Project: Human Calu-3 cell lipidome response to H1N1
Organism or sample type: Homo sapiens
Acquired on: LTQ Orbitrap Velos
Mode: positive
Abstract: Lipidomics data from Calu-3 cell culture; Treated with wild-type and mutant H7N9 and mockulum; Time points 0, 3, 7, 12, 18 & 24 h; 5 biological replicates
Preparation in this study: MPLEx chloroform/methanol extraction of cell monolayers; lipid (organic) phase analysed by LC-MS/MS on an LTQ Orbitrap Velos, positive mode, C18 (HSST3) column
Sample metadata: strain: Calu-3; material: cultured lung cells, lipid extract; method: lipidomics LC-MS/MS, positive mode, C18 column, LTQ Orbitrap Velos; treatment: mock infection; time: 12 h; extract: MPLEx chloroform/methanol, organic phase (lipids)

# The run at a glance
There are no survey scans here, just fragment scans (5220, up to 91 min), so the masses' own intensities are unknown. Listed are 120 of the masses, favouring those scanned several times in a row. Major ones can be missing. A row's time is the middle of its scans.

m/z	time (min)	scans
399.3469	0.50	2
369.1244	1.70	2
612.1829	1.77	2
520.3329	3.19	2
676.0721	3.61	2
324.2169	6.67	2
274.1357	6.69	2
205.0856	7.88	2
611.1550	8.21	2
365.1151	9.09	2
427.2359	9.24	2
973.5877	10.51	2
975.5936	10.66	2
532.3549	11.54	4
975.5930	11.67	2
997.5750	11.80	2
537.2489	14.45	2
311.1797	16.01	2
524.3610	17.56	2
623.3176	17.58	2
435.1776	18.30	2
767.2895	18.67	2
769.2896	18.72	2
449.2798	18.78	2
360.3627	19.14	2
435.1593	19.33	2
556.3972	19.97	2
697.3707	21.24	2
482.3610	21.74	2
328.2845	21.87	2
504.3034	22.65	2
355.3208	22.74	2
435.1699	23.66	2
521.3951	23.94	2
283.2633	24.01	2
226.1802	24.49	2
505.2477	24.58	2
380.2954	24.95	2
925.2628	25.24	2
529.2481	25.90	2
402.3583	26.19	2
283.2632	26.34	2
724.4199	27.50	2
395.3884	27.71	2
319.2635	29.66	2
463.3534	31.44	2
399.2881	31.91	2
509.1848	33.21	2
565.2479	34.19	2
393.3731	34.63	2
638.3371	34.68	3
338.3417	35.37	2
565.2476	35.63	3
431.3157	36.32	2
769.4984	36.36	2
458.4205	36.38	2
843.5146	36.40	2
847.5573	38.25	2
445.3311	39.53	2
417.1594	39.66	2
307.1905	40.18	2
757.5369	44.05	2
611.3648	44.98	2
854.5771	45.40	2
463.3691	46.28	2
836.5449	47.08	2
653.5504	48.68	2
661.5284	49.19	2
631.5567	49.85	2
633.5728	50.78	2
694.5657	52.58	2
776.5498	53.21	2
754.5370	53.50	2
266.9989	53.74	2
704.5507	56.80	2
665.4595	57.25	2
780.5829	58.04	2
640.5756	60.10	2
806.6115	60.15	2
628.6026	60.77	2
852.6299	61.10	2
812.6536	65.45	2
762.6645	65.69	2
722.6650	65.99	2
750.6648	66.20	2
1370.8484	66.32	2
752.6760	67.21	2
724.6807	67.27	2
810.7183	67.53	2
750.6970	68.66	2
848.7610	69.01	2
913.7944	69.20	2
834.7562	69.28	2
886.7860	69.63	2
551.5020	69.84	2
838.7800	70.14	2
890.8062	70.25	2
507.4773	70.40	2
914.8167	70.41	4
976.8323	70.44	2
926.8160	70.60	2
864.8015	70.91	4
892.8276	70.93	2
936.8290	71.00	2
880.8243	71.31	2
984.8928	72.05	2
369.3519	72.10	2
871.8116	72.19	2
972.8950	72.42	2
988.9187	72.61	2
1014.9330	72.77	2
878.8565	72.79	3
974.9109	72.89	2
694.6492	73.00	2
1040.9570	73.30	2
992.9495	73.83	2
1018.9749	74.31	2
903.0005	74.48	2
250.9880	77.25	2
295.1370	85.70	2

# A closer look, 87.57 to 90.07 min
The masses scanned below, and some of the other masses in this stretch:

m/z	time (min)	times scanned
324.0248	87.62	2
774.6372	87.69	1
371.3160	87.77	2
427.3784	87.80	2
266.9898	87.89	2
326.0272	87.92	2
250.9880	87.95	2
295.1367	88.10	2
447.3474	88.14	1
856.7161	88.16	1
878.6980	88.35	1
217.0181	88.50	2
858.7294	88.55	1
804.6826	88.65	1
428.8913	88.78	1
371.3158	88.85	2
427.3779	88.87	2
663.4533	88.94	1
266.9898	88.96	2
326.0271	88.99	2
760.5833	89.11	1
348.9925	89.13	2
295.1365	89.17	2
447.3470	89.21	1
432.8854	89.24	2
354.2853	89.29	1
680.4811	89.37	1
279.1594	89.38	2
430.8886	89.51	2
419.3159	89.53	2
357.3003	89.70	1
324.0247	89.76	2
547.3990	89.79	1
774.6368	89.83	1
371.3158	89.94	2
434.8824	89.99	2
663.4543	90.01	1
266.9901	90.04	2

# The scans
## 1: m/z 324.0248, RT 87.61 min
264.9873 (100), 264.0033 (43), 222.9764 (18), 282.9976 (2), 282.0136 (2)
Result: Reads as inorganic or metal-containing ion. This scan alone may not settle the call. Estimated probability 0.78.

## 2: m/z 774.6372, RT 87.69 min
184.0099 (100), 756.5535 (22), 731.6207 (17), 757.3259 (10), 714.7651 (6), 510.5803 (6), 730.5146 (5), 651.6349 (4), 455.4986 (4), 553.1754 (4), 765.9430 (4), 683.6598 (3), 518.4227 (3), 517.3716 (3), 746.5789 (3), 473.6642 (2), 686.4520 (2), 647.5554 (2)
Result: Tentative composition C44H89NO7P+.

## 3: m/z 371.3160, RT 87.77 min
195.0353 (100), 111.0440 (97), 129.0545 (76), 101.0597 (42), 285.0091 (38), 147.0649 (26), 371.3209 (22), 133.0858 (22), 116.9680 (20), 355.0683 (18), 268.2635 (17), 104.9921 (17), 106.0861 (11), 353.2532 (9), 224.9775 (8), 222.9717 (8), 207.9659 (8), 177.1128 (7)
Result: The ion is C22H43O4+. Estimated probability 1.00. Likely class: Fatty Acyls.

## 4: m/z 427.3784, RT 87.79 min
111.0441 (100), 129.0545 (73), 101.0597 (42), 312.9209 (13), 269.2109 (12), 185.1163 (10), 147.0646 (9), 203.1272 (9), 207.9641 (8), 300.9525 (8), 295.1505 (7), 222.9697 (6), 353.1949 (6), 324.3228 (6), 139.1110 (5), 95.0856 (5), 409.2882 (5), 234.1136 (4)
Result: Likely formula C26H50O4 ([M+H]+, ion C26H51O4+). Estimated probability 0.95. Likely class: Fatty Acyls.
Candidates for C26H50O4 [M+H]+, with the chance of each:
  bis(8-methylnonyl) hexanedioate, CC(C)CCCCCCCOC(=O)CCCCC(=O)OCCCCCCCC(C)C, p=0.21
  didecyl hexanedioate, CCCCCCCCCCOC(=O)CCCCC(=O)OCCCCCCCCCC, p=0.08
  bis(5-methyl-2-propan-2-ylhexyl) hexanedioate, CC(C)CCC(COC(=O)CCCCC(=O)OCC(CCC(C)C)C(C)C)C(C)C, p=0.03
  none of these, p=0.68

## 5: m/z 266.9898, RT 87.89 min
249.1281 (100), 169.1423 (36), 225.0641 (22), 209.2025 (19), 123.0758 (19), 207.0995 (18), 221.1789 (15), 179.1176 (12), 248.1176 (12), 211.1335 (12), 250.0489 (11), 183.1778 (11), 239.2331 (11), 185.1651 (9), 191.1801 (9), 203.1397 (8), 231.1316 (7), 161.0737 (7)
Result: Reads as inorganic or metal-containing ion. This scan alone may not settle the call. Estimated probability 0.78.

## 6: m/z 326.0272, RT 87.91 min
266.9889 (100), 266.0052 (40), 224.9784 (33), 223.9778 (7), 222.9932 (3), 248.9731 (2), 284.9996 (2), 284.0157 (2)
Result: Tentative formulas, best first: C12H12N3O4S2+, score 0.11. Precursor loses C2H4O2 to 266.0052.

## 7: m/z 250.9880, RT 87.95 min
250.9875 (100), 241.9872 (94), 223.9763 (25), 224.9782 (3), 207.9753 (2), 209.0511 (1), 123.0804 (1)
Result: Reads as inorganic or metal-containing ion. Estimated probability 0.80.

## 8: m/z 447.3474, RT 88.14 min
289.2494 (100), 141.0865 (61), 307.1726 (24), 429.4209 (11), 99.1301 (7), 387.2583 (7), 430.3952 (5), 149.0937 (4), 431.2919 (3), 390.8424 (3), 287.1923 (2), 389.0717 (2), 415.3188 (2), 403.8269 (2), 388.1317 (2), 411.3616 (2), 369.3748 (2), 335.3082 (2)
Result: Tentative composition C28H47O4+. Some main peaks are unassigned, so the spectrum may be mixed.

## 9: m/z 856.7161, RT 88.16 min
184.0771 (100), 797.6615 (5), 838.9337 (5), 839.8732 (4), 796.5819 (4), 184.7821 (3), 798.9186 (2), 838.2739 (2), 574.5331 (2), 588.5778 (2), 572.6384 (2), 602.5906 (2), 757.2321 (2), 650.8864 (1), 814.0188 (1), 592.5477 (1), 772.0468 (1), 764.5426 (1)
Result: Tentative composition C50H99NO7P+.

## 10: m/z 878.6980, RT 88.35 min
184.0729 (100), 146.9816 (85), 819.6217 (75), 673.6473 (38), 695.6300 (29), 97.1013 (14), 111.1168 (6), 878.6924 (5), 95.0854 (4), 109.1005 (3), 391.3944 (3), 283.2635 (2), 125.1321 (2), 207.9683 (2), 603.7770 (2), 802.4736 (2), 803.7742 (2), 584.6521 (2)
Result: Precursor loses C3H9N to 819.6217. Small ions: 111.1168 C8H15+, 97.1013 C7H13+.

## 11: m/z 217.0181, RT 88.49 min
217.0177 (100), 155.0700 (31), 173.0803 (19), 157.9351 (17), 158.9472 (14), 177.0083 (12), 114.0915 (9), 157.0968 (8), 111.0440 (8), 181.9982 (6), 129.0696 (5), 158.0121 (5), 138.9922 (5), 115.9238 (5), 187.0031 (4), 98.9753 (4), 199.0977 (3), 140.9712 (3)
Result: Small ions: 111.0440 C6H7O2+.

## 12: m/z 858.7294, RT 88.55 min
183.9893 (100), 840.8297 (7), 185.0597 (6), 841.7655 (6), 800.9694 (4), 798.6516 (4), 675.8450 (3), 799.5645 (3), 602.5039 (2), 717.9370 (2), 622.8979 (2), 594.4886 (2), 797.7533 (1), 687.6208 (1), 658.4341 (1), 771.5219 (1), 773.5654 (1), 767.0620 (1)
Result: Tentative composition C50H101NO7P+. Another ion of the same compound would help confirm this.

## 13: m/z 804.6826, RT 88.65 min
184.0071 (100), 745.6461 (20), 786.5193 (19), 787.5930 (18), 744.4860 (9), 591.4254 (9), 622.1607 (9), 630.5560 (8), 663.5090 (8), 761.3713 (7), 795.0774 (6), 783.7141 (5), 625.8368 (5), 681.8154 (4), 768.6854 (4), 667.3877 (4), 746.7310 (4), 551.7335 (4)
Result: Tentative composition C46H95NO7P+. This scan alone may not settle the call.

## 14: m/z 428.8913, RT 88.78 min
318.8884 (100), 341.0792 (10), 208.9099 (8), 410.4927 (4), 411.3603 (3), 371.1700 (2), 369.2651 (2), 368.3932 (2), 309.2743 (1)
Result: Reads as inorganic or metal-containing ion. This scan alone may not settle the call. Estimated probability 0.78.

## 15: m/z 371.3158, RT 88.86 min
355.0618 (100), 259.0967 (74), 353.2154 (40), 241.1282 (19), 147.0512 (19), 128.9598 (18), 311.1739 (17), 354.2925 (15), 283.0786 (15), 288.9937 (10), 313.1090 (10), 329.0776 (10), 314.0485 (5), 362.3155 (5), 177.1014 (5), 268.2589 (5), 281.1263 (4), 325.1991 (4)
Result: The ion is C22H43O4+. This scan alone may not settle the call. Some main peaks are unassigned, so the spectrum may be mixed.

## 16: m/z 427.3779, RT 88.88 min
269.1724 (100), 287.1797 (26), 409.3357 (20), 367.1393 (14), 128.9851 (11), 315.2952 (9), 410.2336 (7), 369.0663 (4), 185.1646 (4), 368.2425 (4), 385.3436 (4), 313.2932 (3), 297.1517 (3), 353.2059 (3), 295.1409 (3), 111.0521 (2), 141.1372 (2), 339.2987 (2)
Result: The ion is C26H51O4+. This scan alone may not settle the call. Some main peaks are unassigned, so the spectrum may be mixed.

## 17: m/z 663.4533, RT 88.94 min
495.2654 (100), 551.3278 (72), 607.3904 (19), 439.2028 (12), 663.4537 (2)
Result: Likely Tris(2,4-di-tert-butylphenyl)phosphate, CC(C)(C)c1ccc(OP(=O)(Oc2ccc(C(C)(C)C)cc2C(C)(C)C)Oc2ccc(C(C)(C)C)cc2C(C)(C)C)c(C(C)(C)C)c1 (C42H63O4P, [M+H]+). Estimated probability 0.80. Likely class: Organic phosphoric acids and derivatives.
Candidates for C42H63O4P [M+H]+, with the chance of each:
  Tris(2,4-di-tert-butylphenyl)phosphate, CC(C)(C)c1ccc(OP(=O)(Oc2ccc(C(C)(C)C)cc2C(C)(C)C)Oc2ccc(C(C)(C)C)cc2C(C)(C)C)c(C(C)(C)C)c1, p=0.80
  tris(3,5-ditert-butylphenyl) phosphate, CC(C)(C)c1cc(OP(=O)(Oc2cc(C(C)(C)C)cc(C(C)(C)C)c2)Oc2cc(C(C)(C)C)cc(C(C)(C)C)c2)cc(C(C)(C)C)c1, p=0.04
  none of these, p=0.16

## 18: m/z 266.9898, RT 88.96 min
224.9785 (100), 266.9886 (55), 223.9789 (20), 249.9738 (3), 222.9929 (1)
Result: Reads as inorganic or metal-containing ion. Estimated probability 0.80.

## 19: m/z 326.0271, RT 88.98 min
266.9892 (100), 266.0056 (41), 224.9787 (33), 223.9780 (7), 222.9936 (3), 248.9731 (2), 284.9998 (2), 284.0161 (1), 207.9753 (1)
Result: Reads as inorganic or metal-containing ion. This scan alone may not settle the call. Estimated probability 0.78.

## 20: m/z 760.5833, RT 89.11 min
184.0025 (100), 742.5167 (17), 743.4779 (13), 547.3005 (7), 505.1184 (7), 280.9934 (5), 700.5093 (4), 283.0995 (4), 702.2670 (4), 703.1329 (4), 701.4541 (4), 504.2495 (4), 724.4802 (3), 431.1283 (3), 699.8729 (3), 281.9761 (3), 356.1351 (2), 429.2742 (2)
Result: Tentative composition C42H83NO8P+.

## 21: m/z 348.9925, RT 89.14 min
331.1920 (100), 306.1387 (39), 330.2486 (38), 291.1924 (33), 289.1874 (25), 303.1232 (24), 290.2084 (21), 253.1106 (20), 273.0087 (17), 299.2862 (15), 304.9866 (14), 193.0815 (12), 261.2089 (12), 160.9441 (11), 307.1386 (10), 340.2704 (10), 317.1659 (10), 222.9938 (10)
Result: Reads as inorganic or metal-containing ion. This scan alone may not settle the call. Estimated probability 0.78.

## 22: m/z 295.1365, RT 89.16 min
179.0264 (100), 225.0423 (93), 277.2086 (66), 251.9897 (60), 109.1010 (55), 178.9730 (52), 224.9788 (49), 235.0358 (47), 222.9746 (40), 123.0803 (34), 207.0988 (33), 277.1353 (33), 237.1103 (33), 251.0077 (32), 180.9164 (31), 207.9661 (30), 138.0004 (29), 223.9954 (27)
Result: Small ions: 123.0803 C8H11O+, 109.1010 C8H13+.

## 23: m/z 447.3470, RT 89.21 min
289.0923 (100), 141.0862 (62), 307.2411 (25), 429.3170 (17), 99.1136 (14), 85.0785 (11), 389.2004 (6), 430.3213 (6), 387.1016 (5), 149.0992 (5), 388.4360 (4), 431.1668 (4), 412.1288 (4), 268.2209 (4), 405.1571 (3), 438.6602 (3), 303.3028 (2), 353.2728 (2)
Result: Tentative composition C28H47O4+. This scan alone may not settle the call. Some main peaks are unassigned, so the spectrum may be mixed.

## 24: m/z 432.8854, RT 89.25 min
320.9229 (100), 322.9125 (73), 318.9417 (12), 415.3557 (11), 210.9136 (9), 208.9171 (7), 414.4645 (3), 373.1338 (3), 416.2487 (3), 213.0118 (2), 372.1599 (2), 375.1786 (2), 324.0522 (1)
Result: Reads as inorganic or metal-containing ion. This scan alone may not settle the call. Estimated probability 0.78.

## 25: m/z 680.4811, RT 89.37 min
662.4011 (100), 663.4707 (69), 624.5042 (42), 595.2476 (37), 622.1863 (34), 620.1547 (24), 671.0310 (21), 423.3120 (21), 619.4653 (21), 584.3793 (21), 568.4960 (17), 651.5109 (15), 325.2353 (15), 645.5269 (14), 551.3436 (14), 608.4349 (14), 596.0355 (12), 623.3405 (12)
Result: Tentative composition C42H67NO4P+. Another ion of the same compound would help confirm this.

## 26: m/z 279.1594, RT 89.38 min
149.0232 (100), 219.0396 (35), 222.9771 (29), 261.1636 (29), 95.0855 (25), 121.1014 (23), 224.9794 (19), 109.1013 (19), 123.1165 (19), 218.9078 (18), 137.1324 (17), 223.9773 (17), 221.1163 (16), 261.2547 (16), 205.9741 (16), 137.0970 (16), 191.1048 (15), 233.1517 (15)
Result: Likely formula C16H22O4 ([M+H]+, ion C16H23O4+).

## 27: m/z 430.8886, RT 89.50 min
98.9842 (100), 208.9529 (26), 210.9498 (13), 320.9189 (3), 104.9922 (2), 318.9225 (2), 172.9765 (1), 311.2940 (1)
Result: Reads as inorganic or metal-containing ion. Estimated probability 0.80.

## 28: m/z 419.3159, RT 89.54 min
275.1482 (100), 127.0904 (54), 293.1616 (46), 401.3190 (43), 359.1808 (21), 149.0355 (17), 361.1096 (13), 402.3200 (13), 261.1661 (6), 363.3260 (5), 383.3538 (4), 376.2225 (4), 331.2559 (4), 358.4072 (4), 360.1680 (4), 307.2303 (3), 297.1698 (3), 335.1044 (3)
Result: Tentative composition C26H43O4+. This scan alone may not settle the call. Some main peaks are unassigned, so the spectrum may be mixed.

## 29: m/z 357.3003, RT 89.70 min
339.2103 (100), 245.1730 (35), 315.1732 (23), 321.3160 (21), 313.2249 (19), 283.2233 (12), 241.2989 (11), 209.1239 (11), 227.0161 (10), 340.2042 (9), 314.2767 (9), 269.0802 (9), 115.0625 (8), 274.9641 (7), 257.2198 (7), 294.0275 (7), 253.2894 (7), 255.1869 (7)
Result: Tentative composition C21H41O4+.

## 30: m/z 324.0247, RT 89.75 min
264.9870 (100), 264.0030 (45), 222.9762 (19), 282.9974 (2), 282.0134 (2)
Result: Tentative formulas, best first: C8H16KNO8P+, score 0.45. Precursor loses C2H4O2 to 264.0030.

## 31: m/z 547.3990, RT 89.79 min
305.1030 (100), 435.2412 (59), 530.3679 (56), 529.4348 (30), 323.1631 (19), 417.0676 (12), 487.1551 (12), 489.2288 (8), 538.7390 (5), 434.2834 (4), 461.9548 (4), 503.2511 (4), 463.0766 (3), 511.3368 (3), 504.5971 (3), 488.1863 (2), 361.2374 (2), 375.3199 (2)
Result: The ion is C33H55O6+. This scan alone may not settle the call. Some main peaks are unassigned, so the spectrum may be mixed.

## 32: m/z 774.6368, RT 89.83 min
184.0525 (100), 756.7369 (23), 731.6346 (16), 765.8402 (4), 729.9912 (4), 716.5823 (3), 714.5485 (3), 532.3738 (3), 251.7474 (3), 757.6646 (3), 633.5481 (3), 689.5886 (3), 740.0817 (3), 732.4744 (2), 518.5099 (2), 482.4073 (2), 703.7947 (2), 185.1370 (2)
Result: A weak lead: PC O-36:1, C44H88NO7P, [M+H]+. Estimated probability 0.56.

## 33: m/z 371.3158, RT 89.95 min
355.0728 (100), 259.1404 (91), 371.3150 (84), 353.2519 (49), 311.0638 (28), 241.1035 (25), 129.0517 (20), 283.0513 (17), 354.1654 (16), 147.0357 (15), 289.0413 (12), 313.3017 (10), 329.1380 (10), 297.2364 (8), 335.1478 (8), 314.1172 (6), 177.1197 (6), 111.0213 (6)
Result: The ion is C22H43O4+. This scan alone may not settle the call. Some main peaks are unassigned, so the spectrum may be mixed.

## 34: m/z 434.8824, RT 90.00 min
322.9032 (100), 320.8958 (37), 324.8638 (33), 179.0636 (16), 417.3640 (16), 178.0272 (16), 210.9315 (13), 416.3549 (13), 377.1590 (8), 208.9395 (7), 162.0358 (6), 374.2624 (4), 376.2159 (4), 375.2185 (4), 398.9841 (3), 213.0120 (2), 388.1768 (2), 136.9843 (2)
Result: Reads as inorganic or metal-containing ion. This scan alone may not settle the call. Estimated probability 0.78.

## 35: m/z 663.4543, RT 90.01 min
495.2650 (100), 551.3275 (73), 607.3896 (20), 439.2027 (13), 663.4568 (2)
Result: Likely Tris(2,4-di-tert-butylphenyl)phosphate, CC(C)(C)c1ccc(OP(=O)(Oc2ccc(C(C)(C)C)cc2C(C)(C)C)Oc2ccc(C(C)(C)C)cc2C(C)(C)C)c(C(C)(C)C)c1 (C42H63O4P, [M+H]+). Estimated probability 0.80. Likely class: Organic phosphoric acids and derivatives.
Candidates for C42H63O4P [M+H]+, with the chance of each:
  Tris(2,4-di-tert-butylphenyl)phosphate, CC(C)(C)c1ccc(OP(=O)(Oc2ccc(C(C)(C)C)cc2C(C)(C)C)Oc2ccc(C(C)(C)C)cc2C(C)(C)C)c(C(C)(C)C)c1, p=0.80
  tris(3,5-ditert-butylphenyl) phosphate, CC(C)(C)c1cc(OP(=O)(Oc2cc(C(C)(C)C)cc(C(C)(C)C)c2)Oc2cc(C(C)(C)C)cc(C(C)(C)C)c2)cc(C(C)(C)C)c1, p=0.04
  none of these, p=0.16

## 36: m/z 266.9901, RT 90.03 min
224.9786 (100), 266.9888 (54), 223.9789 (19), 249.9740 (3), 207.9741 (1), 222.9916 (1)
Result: Reads as inorganic or metal-containing ion. Estimated probability 0.80.

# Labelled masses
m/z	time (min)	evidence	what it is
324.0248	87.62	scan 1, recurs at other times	probably an inorganic or metal-containing ion (perhaps background, or a peak's tail)
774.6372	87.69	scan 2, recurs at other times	tentatively C44H89NO7P+ (perhaps background, or a peak's tail)
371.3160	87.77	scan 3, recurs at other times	C22H43O4+ (perhaps background, or a peak's tail)
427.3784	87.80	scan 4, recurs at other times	probably C26H50O4 [M+H]+ (perhaps background, or a peak's tail)
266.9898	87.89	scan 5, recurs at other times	probably an inorganic or metal-containing ion (perhaps background, or a peak's tail)
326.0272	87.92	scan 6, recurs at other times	unassigned (perhaps background, or a peak's tail)
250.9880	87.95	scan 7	probably an inorganic or metal-containing ion
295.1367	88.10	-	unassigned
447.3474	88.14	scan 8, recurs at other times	tentatively C28H47O4+ (the spectrum may be mixed) (perhaps background, or a peak's tail)
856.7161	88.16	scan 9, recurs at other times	tentatively C50H99NO7P+ (perhaps background, or a peak's tail)
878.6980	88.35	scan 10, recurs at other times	unassigned (perhaps background, or a peak's tail)
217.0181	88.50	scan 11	unassigned
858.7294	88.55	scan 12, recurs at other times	tentatively C50H101NO7P+ (perhaps background, or a peak's tail)
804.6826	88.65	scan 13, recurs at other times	tentatively C46H95NO7P+ (perhaps background, or a peak's tail)
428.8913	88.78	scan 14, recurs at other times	probably an inorganic or metal-containing ion (perhaps background, or a peak's tail)
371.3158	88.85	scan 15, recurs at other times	probably C22H43O4+ (the spectrum may be mixed) (perhaps background, or a peak's tail)
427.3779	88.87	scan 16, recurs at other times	probably C26H51O4+ (the spectrum may be mixed) (perhaps background, or a peak's tail)
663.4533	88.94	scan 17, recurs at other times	likely Tris(2,4-di-tert-butylphenyl)phosphate, C42H63O4P [M+H]+, usually a lab contaminant (perhaps background, or a peak's tail)
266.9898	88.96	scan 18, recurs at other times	probably an inorganic or metal-containing ion (perhaps background, or a peak's tail)
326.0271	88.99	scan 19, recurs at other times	probably an inorganic or metal-containing ion (perhaps background, or a peak's tail)
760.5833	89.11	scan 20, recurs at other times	tentatively C42H83NO8P+ (perhaps background, or a peak's tail)
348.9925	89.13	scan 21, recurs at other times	probably an inorganic or metal-containing ion (perhaps background, or a peak's tail)
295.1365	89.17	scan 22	unassigned
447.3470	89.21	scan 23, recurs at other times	tentatively C28H47O4+ (the spectrum may be mixed) (perhaps background, or a peak's tail)
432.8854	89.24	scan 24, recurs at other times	probably an inorganic or metal-containing ion (perhaps background, or a peak's tail)
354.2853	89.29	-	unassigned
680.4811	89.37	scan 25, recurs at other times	tentatively C42H67NO4P+ (perhaps background, or a peak's tail)
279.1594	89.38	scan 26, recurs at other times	probably C16H22O4 [M+H]+ (perhaps background, or a peak's tail)
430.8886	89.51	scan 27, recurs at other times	probably an inorganic or metal-containing ion (perhaps background, or a peak's tail)
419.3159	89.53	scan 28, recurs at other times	tentatively C26H43O4+ (the spectrum may be mixed) (perhaps background, or a peak's tail)
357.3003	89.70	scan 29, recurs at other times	tentatively C21H41O4+ (perhaps background, or a peak's tail)
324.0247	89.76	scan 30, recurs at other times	unassigned (perhaps background, or a peak's tail)
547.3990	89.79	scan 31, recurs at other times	probably C33H55O6+ (the spectrum may be mixed) (perhaps background, or a peak's tail)
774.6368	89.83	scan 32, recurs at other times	tentatively PC O-36:1, C44H88NO7P [M+H]+ (perhaps background, or a peak's tail)
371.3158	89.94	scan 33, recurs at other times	probably C22H43O4+ (the spectrum may be mixed) (perhaps background, or a peak's tail)
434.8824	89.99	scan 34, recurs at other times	probably an inorganic or metal-containing ion (perhaps background, or a peak's tail)
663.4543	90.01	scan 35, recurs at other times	likely Tris(2,4-di-tert-butylphenyl)phosphate, C42H63O4P [M+H]+, usually a lab contaminant (perhaps background, or a peak's tail)
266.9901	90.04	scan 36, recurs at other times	probably an inorganic or metal-containing ion (perhaps background, or a peak's tail)